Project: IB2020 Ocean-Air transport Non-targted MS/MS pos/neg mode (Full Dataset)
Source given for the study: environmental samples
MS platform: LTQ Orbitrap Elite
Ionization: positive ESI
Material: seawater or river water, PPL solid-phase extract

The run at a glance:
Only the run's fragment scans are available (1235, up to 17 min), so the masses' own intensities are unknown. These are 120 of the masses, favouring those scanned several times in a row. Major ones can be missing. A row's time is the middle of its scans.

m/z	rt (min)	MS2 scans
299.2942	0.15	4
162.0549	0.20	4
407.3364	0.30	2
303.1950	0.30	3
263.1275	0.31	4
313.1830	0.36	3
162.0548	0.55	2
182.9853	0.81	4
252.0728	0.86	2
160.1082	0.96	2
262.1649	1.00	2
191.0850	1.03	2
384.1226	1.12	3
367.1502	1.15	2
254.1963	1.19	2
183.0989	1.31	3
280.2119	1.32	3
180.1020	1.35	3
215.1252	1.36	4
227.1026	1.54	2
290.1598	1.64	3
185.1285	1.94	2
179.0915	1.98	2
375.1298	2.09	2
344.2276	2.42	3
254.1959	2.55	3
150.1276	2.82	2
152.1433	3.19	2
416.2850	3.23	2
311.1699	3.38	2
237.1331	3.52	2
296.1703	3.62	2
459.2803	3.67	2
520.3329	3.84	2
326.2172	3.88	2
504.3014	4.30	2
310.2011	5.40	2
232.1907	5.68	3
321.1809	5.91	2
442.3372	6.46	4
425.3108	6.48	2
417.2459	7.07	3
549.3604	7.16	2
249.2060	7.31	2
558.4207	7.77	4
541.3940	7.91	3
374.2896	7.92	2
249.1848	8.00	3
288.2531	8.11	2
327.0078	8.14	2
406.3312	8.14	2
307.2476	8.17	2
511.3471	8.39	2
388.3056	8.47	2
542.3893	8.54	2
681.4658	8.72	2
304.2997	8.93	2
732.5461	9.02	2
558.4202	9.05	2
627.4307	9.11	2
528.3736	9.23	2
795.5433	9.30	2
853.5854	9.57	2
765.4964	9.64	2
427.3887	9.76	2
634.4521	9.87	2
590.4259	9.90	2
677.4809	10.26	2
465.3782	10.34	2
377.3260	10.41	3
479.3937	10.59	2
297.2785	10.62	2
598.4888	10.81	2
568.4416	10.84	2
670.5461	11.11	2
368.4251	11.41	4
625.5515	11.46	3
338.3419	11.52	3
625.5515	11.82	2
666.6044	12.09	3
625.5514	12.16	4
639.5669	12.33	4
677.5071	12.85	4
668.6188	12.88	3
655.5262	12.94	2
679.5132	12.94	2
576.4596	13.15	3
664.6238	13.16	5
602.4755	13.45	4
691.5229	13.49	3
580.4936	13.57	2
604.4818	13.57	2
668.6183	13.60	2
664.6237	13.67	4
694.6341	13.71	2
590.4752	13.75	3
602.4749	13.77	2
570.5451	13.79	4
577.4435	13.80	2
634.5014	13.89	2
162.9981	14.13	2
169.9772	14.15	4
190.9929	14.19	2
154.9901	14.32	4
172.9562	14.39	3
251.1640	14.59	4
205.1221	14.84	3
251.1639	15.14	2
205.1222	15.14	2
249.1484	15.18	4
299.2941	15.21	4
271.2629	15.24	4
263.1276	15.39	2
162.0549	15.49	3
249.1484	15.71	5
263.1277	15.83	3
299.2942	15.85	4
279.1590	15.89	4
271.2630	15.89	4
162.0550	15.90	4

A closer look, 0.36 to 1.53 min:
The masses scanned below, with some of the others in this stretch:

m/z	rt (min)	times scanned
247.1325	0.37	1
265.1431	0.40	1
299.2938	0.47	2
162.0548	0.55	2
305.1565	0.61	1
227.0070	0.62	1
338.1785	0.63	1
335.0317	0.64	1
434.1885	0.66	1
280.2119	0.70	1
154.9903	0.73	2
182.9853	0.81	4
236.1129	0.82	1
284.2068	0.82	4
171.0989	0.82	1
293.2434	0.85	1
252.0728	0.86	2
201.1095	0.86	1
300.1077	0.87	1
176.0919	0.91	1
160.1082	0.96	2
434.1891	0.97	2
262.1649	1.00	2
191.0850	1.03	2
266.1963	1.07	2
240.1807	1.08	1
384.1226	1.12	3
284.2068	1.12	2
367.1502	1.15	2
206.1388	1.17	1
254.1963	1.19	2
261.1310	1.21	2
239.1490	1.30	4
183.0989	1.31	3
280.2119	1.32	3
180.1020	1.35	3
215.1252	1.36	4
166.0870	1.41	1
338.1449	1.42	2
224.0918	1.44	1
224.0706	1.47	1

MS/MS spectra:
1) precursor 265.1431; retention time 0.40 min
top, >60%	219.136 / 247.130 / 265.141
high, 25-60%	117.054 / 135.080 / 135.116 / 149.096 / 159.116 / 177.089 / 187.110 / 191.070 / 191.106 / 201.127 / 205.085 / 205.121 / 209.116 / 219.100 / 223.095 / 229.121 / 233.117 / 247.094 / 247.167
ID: Likely formula C15H20O4 ([M+H]+, ion C15H21O4+).
Peaks: 117.054 C5H9O3+ (loss of C10H12O) | 135.080 C9H11O+ (loss of C6H10O3) | 135.116 C10H15+ (loss of C5H6O4) | 149.096 C10H13O+ (loss of C5H8O3) | 159.116 C12H15+ (loss of C3H6O4) | 187.110 C13H15O+ (loss of C2H6O3) | 191.070 C11H11O3+ (loss of C4H10O) | 191.106 C12H15O2+ (loss of C3H6O2) | 201.127 C14H17O+ (loss of CH2O2 + H2O) | 205.085 C12H13O3+ (loss of C3H8O) | 205.121 C13H17O2+ (loss of C2H4O2) | 209.116 C12H17O3+ (loss of C3H4O) | 219.100 C13H15O3+ (loss of C2H6O) | 219.136 C14H19O2+ (loss of CH2O2) | 223.095 C12H15O4+ (loss of C3H6) | 229.121 C15H17O2+ (loss of 2 H2O) | 233.117 C14H17O3+ (loss of CH4O) | 265.141 precursor

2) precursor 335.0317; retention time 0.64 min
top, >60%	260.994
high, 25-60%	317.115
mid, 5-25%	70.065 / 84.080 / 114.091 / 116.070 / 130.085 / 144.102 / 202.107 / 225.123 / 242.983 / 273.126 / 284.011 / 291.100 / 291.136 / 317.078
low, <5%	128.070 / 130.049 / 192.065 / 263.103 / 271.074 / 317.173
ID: Tentative composition C16H12ClO6+.
Peaks: 260.994 C13H6ClO4+ (loss of C3H6O2)

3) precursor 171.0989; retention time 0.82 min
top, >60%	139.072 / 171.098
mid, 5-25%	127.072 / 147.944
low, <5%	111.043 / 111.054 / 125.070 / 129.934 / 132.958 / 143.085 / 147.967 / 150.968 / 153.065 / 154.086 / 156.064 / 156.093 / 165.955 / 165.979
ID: Likely formula C5H10N6O ([M+H]+, ion C5H11N6O+). This spectrum alone may not be enough to confirm it.
Ranked candidates for C5H10N6O [M+H]+: 2-N-(methoxymethyl)-1,3,5-triazine-2,4,6-triamine, COCNc1nc(N)nc(N)n1: 33% | other: 67%

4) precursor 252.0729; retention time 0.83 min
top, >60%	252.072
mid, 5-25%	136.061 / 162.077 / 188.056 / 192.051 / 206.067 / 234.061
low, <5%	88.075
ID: Tentatively 2-(9H-purin-6-ylamino)butanedioic acid, O=C(O)CC(Nc1ncnc2[nH]cnc12)C(=O)O (C9H9N5O4, [M+H]+).
Ranked candidates for C9H9N5O4 [M+H]+: 2-(9H-purin-6-ylamino)butanedioic acid, O=C(O)CC(Nc1ncnc2[nH]cnc12)C(=O)O: 70% | other: 30%
Peaks: 136.061 C5H6N5+ (loss of C4H4O4) | 162.077 C7H8N5+ (loss of C2H2O4) | 188.056 C8H6N5O+ (loss of CH2O2 + H2O) | 192.051 C7H6N5O2+ (loss of C2H4O2) | 206.067 C8H8N5O2+ (loss of CH2O2) | 234.061 C9H8N5O3+ (loss of H2O) | 252.072 precursor

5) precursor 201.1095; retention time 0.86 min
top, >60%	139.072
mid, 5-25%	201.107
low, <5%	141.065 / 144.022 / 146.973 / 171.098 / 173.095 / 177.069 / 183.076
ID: No confident match or formula.

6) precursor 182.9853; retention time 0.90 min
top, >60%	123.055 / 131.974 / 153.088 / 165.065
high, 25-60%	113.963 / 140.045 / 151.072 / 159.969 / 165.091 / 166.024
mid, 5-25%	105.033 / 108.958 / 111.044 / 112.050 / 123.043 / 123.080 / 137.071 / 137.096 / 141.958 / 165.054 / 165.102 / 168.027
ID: Likely iron adduct ion: FeC5H7N2O2+. A better scan would help confirm this.

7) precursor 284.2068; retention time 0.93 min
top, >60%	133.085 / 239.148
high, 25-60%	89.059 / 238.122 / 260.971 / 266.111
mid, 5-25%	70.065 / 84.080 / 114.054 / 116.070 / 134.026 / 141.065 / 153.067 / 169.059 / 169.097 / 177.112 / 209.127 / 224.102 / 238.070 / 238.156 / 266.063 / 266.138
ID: Likely formula C12H26O6 ([M+NH4]+, ion C12H30NO6+). Likely class: Organooxygen compounds. A better scan would help confirm this.
Ranked candidates for C12H26O6 [M+NH4]+: 3,6,9,12,15-Pentaoxaheptadecan-1-ol, CCOCCOCCOCCOCCOCCO: 49% | other: 51%
Peaks: 89.059 C4H9O2+ | 133.085 C6H13O3+ | 239.148 C10H23O6+ (loss of C2H7N)

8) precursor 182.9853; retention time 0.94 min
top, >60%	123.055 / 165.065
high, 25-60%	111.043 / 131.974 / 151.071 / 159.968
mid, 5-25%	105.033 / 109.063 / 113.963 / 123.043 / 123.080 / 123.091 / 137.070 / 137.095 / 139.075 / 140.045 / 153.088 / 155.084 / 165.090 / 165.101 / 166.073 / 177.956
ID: Likely iron adduct ion: FeC5H7N2O2+. A better scan would help confirm this.

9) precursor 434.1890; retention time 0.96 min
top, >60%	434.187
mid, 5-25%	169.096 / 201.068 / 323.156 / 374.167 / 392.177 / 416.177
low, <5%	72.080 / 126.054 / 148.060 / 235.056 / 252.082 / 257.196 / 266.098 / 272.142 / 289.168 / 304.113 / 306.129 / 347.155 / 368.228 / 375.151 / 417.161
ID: Likely formula C17H31N5O4S2 ([M+H]+, ion C17H32N5O4S2+). A better scan would help confirm this.
Peaks: 72.080 C4H10N+ | 126.054 C6H8NO2+ | 148.060 C5H10NO4+ | 169.096 C8H13N2O2+ | 257.196 C12H25N4O2+ (loss of C5H7NO2S2) | 266.098 C9H20N3O2S2+ (loss of C8H12N2O2) | 272.142 C12H22N3O2S+ (loss of C5H10N2O2S) | 289.168 C12H25N4O2S+ (loss of C5H7NO2S) | 304.113 C12H22N3O2S2+ (loss of C5H10N2O2) | 306.129 C12H24N3O2S2+ (loss of C5H8N2O2) | 323.156 C12H27N4O2S2+ (loss of C5H5NO2) | 347.155 C14H27N4O2S2+ (loss of C3H5NO2) | 368.228 C17H30N5O4+ (loss of H2S2) | 374.167 C15H28N5O2S2+ (loss of C2H4O2) | 392.177 C15H30N5O3S2+ (loss of C2H2O) | 416.177 C17H30N5O3S2+ (loss of H2O) | 417.161 C17H29N4O4S2+ (loss of NH3) | 434.187 precursor

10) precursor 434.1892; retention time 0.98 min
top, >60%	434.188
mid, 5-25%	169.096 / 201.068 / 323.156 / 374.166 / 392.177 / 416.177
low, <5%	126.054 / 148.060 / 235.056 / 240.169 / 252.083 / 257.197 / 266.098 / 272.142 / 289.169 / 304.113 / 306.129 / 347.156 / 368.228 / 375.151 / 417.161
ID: Likely formula C17H31N5O4S2 ([M+H]+, ion C17H32N5O4S2+). A better scan would help confirm this.
Peaks: 126.054 C6H8NO2+ | 148.060 C5H10NO4+ | 169.096 C8H13N2O2+ | 240.169 C12H22N3O2+ (loss of C5H10N2O2S2) | 257.197 C12H25N4O2+ (loss of C5H7NO2S2) | 266.098 C9H20N3O2S2+ (loss of C8H12N2O2) | 272.142 C12H22N3O2S+ (loss of C5H10N2O2S) | 304.113 C12H22N3O2S2+ (loss of C5H10N2O2) | 306.129 C12H24N3O2S2+ (loss of C5H8N2O2) | 323.156 C12H27N4O2S2+ (loss of C5H5NO2) | 374.166 C15H28N5O2S2+ (loss of C2H4O2) | 392.177 C15H30N5O3S2+ (loss of C2H2O) | 417.161 C17H29N4O4S2+ (loss of NH3) | 434.188 precursor

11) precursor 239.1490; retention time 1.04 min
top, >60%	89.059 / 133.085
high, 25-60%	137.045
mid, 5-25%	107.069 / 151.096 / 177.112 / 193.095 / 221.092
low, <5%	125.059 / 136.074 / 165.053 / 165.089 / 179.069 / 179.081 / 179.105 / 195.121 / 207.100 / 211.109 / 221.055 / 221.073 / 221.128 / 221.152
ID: Tentatively pentaethylene glycol, OCCOCCOCCOCCOCCO or a related isomer (C10H22O6, [M+H]+). A better scan would help confirm this.
Ranked candidates for C10H22O6 [M+H]+: pentaethylene glycol, OCCOCCOCCOCCOCCO: 39% | other: 61%
Peaks: 89.059 C4H9O2+ (loss of C6H14O4) | 107.069 C4H11O3+ (loss of C6H12O3) | 133.085 C6H13O3+ (loss of C4H10O3) | 151.096 C6H15O4+ (loss of C4H8O2) | 177.112 C8H17O4+ (loss of C2H6O2) | 195.121 C8H19O5+ (loss of C2H4O)

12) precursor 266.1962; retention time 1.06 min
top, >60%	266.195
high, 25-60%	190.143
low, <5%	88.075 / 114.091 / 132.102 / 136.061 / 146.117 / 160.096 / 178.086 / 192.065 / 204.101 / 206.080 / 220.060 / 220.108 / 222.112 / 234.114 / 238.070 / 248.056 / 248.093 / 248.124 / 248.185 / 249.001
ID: Tentative composition C12H28NO5+. Another ion of the same compound would help confirm this.
Peaks: 132.102 C6H14NO2+ (loss of C6H14O3) | 146.117 C7H16NO2+ (loss of C5H12O3) | 190.143 C9H20NO3+ (loss of C3H8O2) | 248.185 C12H26NO4+ (loss of H2O) | 266.195 precursor

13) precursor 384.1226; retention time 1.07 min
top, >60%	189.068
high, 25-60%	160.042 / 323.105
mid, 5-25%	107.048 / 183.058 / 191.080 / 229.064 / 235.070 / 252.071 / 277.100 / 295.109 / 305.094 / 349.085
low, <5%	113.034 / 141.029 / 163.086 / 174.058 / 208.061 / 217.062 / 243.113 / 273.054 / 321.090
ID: Tentatively amoxicilloic acid, CC1(C)SC(C(NC(=O)C(N)c2ccc(O)cc2)C(=O)O)NC1C(=O)O or a related isomer (C16H21N3O6S, [M+H]+).
Peaks: 107.048 C7H7O+ | 160.042 C6H10NO2S+ | 183.058 C8H11N2OS+ | 191.080 C10H11N2O2+ (loss of C6H11NO4S) | 229.064 C9H13N2O3S+ (loss of C7H9NO3) | 235.070 C11H11N2O4+ (loss of C5H11NO2S) | 277.100 C14H17N2O2S+ (loss of C2H5NO4) | 295.109 C14H19N2O3S+ (loss of C2H3NO3) | 305.094 C15H17N2O3S+ (loss of CH5NO3) | 323.105 C15H19N2O4S+ (loss of CH3NO2)

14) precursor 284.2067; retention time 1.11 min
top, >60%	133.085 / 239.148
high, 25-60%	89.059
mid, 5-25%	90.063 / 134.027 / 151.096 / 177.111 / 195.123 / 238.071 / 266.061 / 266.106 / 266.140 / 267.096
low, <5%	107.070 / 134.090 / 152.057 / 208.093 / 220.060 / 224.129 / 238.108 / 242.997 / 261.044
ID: Tentative composition C12H30NO6+. A better scan would help confirm this.
Peaks: 89.059 C4H9O2+ | 133.085 C6H13O3+ | 151.096 C6H15O4+ (loss of C6H15NO2) | 239.148 C10H23O6+ (loss of C2H7N)

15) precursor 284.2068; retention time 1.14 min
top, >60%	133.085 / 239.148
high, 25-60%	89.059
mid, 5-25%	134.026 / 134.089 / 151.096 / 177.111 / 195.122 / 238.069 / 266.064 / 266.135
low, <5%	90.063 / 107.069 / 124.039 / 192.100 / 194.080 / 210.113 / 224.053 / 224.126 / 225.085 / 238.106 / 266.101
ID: Likely formula C12H26O6 ([M+NH4]+, ion C12H30NO6+). Likely class: Organooxygen compounds.
Ranked candidates for C12H26O6 [M+NH4]+: 3,6,9,12,15-Pentaoxaheptadecan-1-ol, CCOCCOCCOCCOCCOCCO: 50% | other: 50%
Peaks: 89.059 C4H9O2+ | 107.069 C4H11O3+ (loss of C8H19NO3) | 133.085 C6H13O3+ | 151.096 C6H15O4+ (loss of C6H15NO2) | 195.122 C8H19O5+ (loss of C4H11NO) | 239.148 C10H23O6+ (loss of C2H7N)

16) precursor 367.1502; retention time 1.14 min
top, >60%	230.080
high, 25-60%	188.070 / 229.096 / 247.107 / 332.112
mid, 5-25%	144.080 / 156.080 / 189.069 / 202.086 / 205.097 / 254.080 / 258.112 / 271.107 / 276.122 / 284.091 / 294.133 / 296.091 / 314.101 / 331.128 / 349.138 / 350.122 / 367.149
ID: [M+H]+ of C17H22N2O7; probably 1-beta-D-Glucopyranosyl-L-tryptophan, NC(Cc1cn(C2OC(CO)C(O)C(O)C2O)c2ccccc12)C(=O)O or a near isomer.
Peaks: 144.080 C10H10N+ | 156.080 C11H10N+ | 188.070 C11H10NO2+ (loss of C6H13NO5) | 189.069 C15H9+ | 202.086 C12H12NO2+ (loss of C5H11NO5) | 205.097 C11H13N2O2+ (loss of C6H10O5) | 229.096 C13H13N2O2+ (loss of C4H10O5) | 230.080 C13H12NO3+ (loss of C4H11NO4) | 247.107 C13H15N2O3+ (loss of C4H8O4) | 254.080 C15H12NO3+ | 258.112 C15H16NO3+ (loss of C2H7NO4) | 271.107 C15H15N2O3+ | 276.122 C15H18NO4+ (loss of C2H5NO3) | 284.091 C16H14NO4+ | 294.133 C15H20NO5+ (loss of C2H3NO2) | 296.091 C17H14NO4+ | 314.101 C17H16NO5+ (loss of 2 H2O + NH3) | 331.128 C17H19N2O5+ (loss of 2 H2O) | 332.112 C17H18NO6+ (loss of H2O + NH3) | 349.138 C17H21N2O6+ (loss of H2O) | 350.122 C17H20NO7+ (loss of NH3) | 367.149 precursor

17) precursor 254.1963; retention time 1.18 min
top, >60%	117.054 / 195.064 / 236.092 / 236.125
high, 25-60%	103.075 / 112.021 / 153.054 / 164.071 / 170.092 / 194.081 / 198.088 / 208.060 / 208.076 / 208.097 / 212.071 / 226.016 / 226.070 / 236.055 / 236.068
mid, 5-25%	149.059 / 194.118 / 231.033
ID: Tentative composition C11H28NO5+. Another ion of the same compound would help confirm this.

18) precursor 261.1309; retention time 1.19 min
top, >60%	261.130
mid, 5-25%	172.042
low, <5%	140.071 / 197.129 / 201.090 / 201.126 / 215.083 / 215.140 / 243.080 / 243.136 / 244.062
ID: Composition C10H22NaO6+; not identified further. Another ion of the same compound would help confirm this.

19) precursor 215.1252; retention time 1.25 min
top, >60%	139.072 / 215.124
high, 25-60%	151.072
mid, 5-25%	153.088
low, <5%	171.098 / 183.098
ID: Tentatively 2-N,4-N-bis(methoxymethyl)-1,3,5-triazine-2,4,6-triamine, COCNc1nc(N)nc(NCOC)n1 or a related isomer (C7H14N6O2, [M+H]+).

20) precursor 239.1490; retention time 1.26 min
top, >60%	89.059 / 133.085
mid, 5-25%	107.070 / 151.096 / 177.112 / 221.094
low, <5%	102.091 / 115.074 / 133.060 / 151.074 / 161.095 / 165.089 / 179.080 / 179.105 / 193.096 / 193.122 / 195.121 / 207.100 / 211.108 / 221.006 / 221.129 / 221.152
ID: Tentatively pentaethylene glycol, OCCOCCOCCOCCOCCO (C10H22O6, [M+H]+).
Ranked candidates for C10H22O6 [M+H]+: pentaethylene glycol, OCCOCCOCCOCCOCCO: 60% | other: 40%
Peaks: 89.059 C4H9O2+ (loss of C6H14O4) | 107.070 C4H11O3+ (loss of C6H12O3) | 133.085 C6H13O3+ (loss of C4H10O3) | 151.096 C6H15O4+ (loss of C4H8O2) | 177.112 C8H17O4+ (loss of C2H6O2)

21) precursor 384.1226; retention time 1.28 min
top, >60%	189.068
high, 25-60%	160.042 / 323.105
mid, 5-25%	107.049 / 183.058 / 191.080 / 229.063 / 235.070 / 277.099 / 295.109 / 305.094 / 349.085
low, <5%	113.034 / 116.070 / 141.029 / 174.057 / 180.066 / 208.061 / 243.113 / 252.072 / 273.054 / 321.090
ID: Tentatively amoxicilloic acid, CC1(C)SC(C(NC(=O)C(N)c2ccc(O)cc2)C(=O)O)NC1C(=O)O or a related isomer (C16H21N3O6S, [M+H]+). Likely class: Carboxylic acids and derivatives.
Peaks: 107.049 C7H7O+ | 160.042 C6H10NO2S+ | 183.058 C8H11N2OS+ | 191.080 C10H11N2O2+ (loss of C6H11NO4S) | 229.063 C9H13N2O3S+ (loss of C7H9NO3) | 235.070 C11H11N2O4+ (loss of C5H11NO2S) | 277.099 C14H17N2O2S+ (loss of C2H5NO4) | 295.109 C14H19N2O3S+ (loss of C2H3NO3) | 305.094 C15H17N2O3S+ (loss of CH5NO3) | 323.105 C15H19N2O4S+ (loss of CH3NO2)

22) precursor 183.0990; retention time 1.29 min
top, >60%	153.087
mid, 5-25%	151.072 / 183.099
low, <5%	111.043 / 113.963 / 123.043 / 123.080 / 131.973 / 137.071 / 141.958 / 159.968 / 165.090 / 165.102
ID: Neutral losses: CH2O to 153.087, CH4O to 151.072.

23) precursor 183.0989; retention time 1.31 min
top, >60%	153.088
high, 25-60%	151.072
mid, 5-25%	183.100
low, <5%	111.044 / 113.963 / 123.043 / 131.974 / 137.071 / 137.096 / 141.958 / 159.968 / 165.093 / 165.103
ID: Tentative composition C6H11N6O+. This spectrum alone may not be enough to confirm it.

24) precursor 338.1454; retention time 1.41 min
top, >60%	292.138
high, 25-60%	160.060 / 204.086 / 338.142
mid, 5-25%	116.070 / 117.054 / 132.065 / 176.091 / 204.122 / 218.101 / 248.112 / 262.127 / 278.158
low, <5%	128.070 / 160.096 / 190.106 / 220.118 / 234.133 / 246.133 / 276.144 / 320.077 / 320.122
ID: Likely formula C13H23NO9 ([M+H]+, ion C13H24NO9+).
Peaks: 116.070 C5H10NO2+ | 117.054 C5H9O3+ | 132.065 C5H10NO3+ | 160.060 C6H10NO4+ (loss of C7H14O5) | 176.091 C7H14NO4+ (loss of C6H10O5) | 190.106 C8H16NO4+ (loss of C5H8O5) | 204.086 C8H14NO5+ (loss of C5H10O4) | 204.122 C9H18NO4+ (loss of C4H6O5) | 218.101 C9H16NO5+ (loss of C4H8O4) | 248.112 C10H18NO6+ (loss of C3H6O3) | 262.127 C11H20NO6+ (loss of C2H4O3) | 292.138 C12H22NO7+ (loss of CH2O2) | 338.142 precursor

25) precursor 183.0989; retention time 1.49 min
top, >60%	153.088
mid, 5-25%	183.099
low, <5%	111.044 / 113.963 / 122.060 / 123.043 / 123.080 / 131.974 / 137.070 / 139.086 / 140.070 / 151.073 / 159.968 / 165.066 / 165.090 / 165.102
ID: Tentative composition C6H11N6O+. This spectrum alone may not be enough to confirm it.

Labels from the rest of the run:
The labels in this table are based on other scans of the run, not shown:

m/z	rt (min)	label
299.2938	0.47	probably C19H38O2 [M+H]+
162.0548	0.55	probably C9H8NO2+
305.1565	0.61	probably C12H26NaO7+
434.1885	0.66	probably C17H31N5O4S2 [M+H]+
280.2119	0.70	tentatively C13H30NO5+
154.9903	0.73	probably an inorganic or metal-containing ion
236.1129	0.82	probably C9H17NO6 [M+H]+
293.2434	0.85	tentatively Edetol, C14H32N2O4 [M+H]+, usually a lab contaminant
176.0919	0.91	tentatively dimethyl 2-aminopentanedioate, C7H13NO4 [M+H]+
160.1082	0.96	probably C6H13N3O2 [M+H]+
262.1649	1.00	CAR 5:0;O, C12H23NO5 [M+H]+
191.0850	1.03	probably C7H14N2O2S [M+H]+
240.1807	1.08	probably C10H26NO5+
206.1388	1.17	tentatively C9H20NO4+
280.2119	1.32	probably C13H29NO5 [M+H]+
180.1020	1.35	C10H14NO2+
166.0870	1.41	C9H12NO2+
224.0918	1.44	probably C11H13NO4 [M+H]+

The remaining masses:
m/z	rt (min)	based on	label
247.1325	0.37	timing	probably [M+H-H2O]+ of the molecule that gives 265.1431 (C15H20O4)
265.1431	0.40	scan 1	probably C15H20O4 [M+H]+
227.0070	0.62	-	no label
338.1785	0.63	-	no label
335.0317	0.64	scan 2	tentatively C16H12ClO6+
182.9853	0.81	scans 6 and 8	probably an iron adduct ion
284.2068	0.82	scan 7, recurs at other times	probably C12H26O6 [M+NH4]+ (perhaps background, or a peak's tail)
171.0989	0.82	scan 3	probably C5H10N6O [M+H]+
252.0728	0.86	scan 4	tentatively 2-(9H-purin-6-ylamino)butanedioic acid, C9H9N5O4 [M+H]+
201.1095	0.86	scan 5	no label
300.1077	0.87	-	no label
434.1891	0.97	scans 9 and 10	probably C17H31N5O4S2 [M+H]+
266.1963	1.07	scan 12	tentatively C12H28NO5+
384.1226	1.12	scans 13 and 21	tentatively amoxicilloic acid or an isomer, C16H21N3O6S [M+H]+
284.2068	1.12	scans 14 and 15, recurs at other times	probably C12H26O6 [M+NH4]+ (perhaps background, or a peak's tail)
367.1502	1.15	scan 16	likely 1-beta-D-Glucopyranosyl-L-tryptophan or an isomer, C17H22N2O7 [M+H]+
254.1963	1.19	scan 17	tentatively C11H28NO5+
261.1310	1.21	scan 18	probably C10H22NaO6+
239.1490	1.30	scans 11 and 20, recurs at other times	tentatively pentaethylene glycol or an isomer, C10H22O6 [M+H]+, usually a lab contaminant (perhaps background, or a peak's tail)
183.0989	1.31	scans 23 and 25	tentatively C6H11N6O+
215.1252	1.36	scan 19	tentatively 2-N,4-N-bis(methoxymethyl)-1,3,5-triazine-2,4,6-triamine or an isomer, C7H14N6O2 [M+H]+, usually a lab contaminant
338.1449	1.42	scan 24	probably C13H23NO9 [M+H]+
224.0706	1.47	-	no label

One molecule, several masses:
- At 0.40 min, 2 masses probably come from one molecule, C15H20O4: 265.1431 [M+H]+ and 247.1325 [M+H-H2O]+.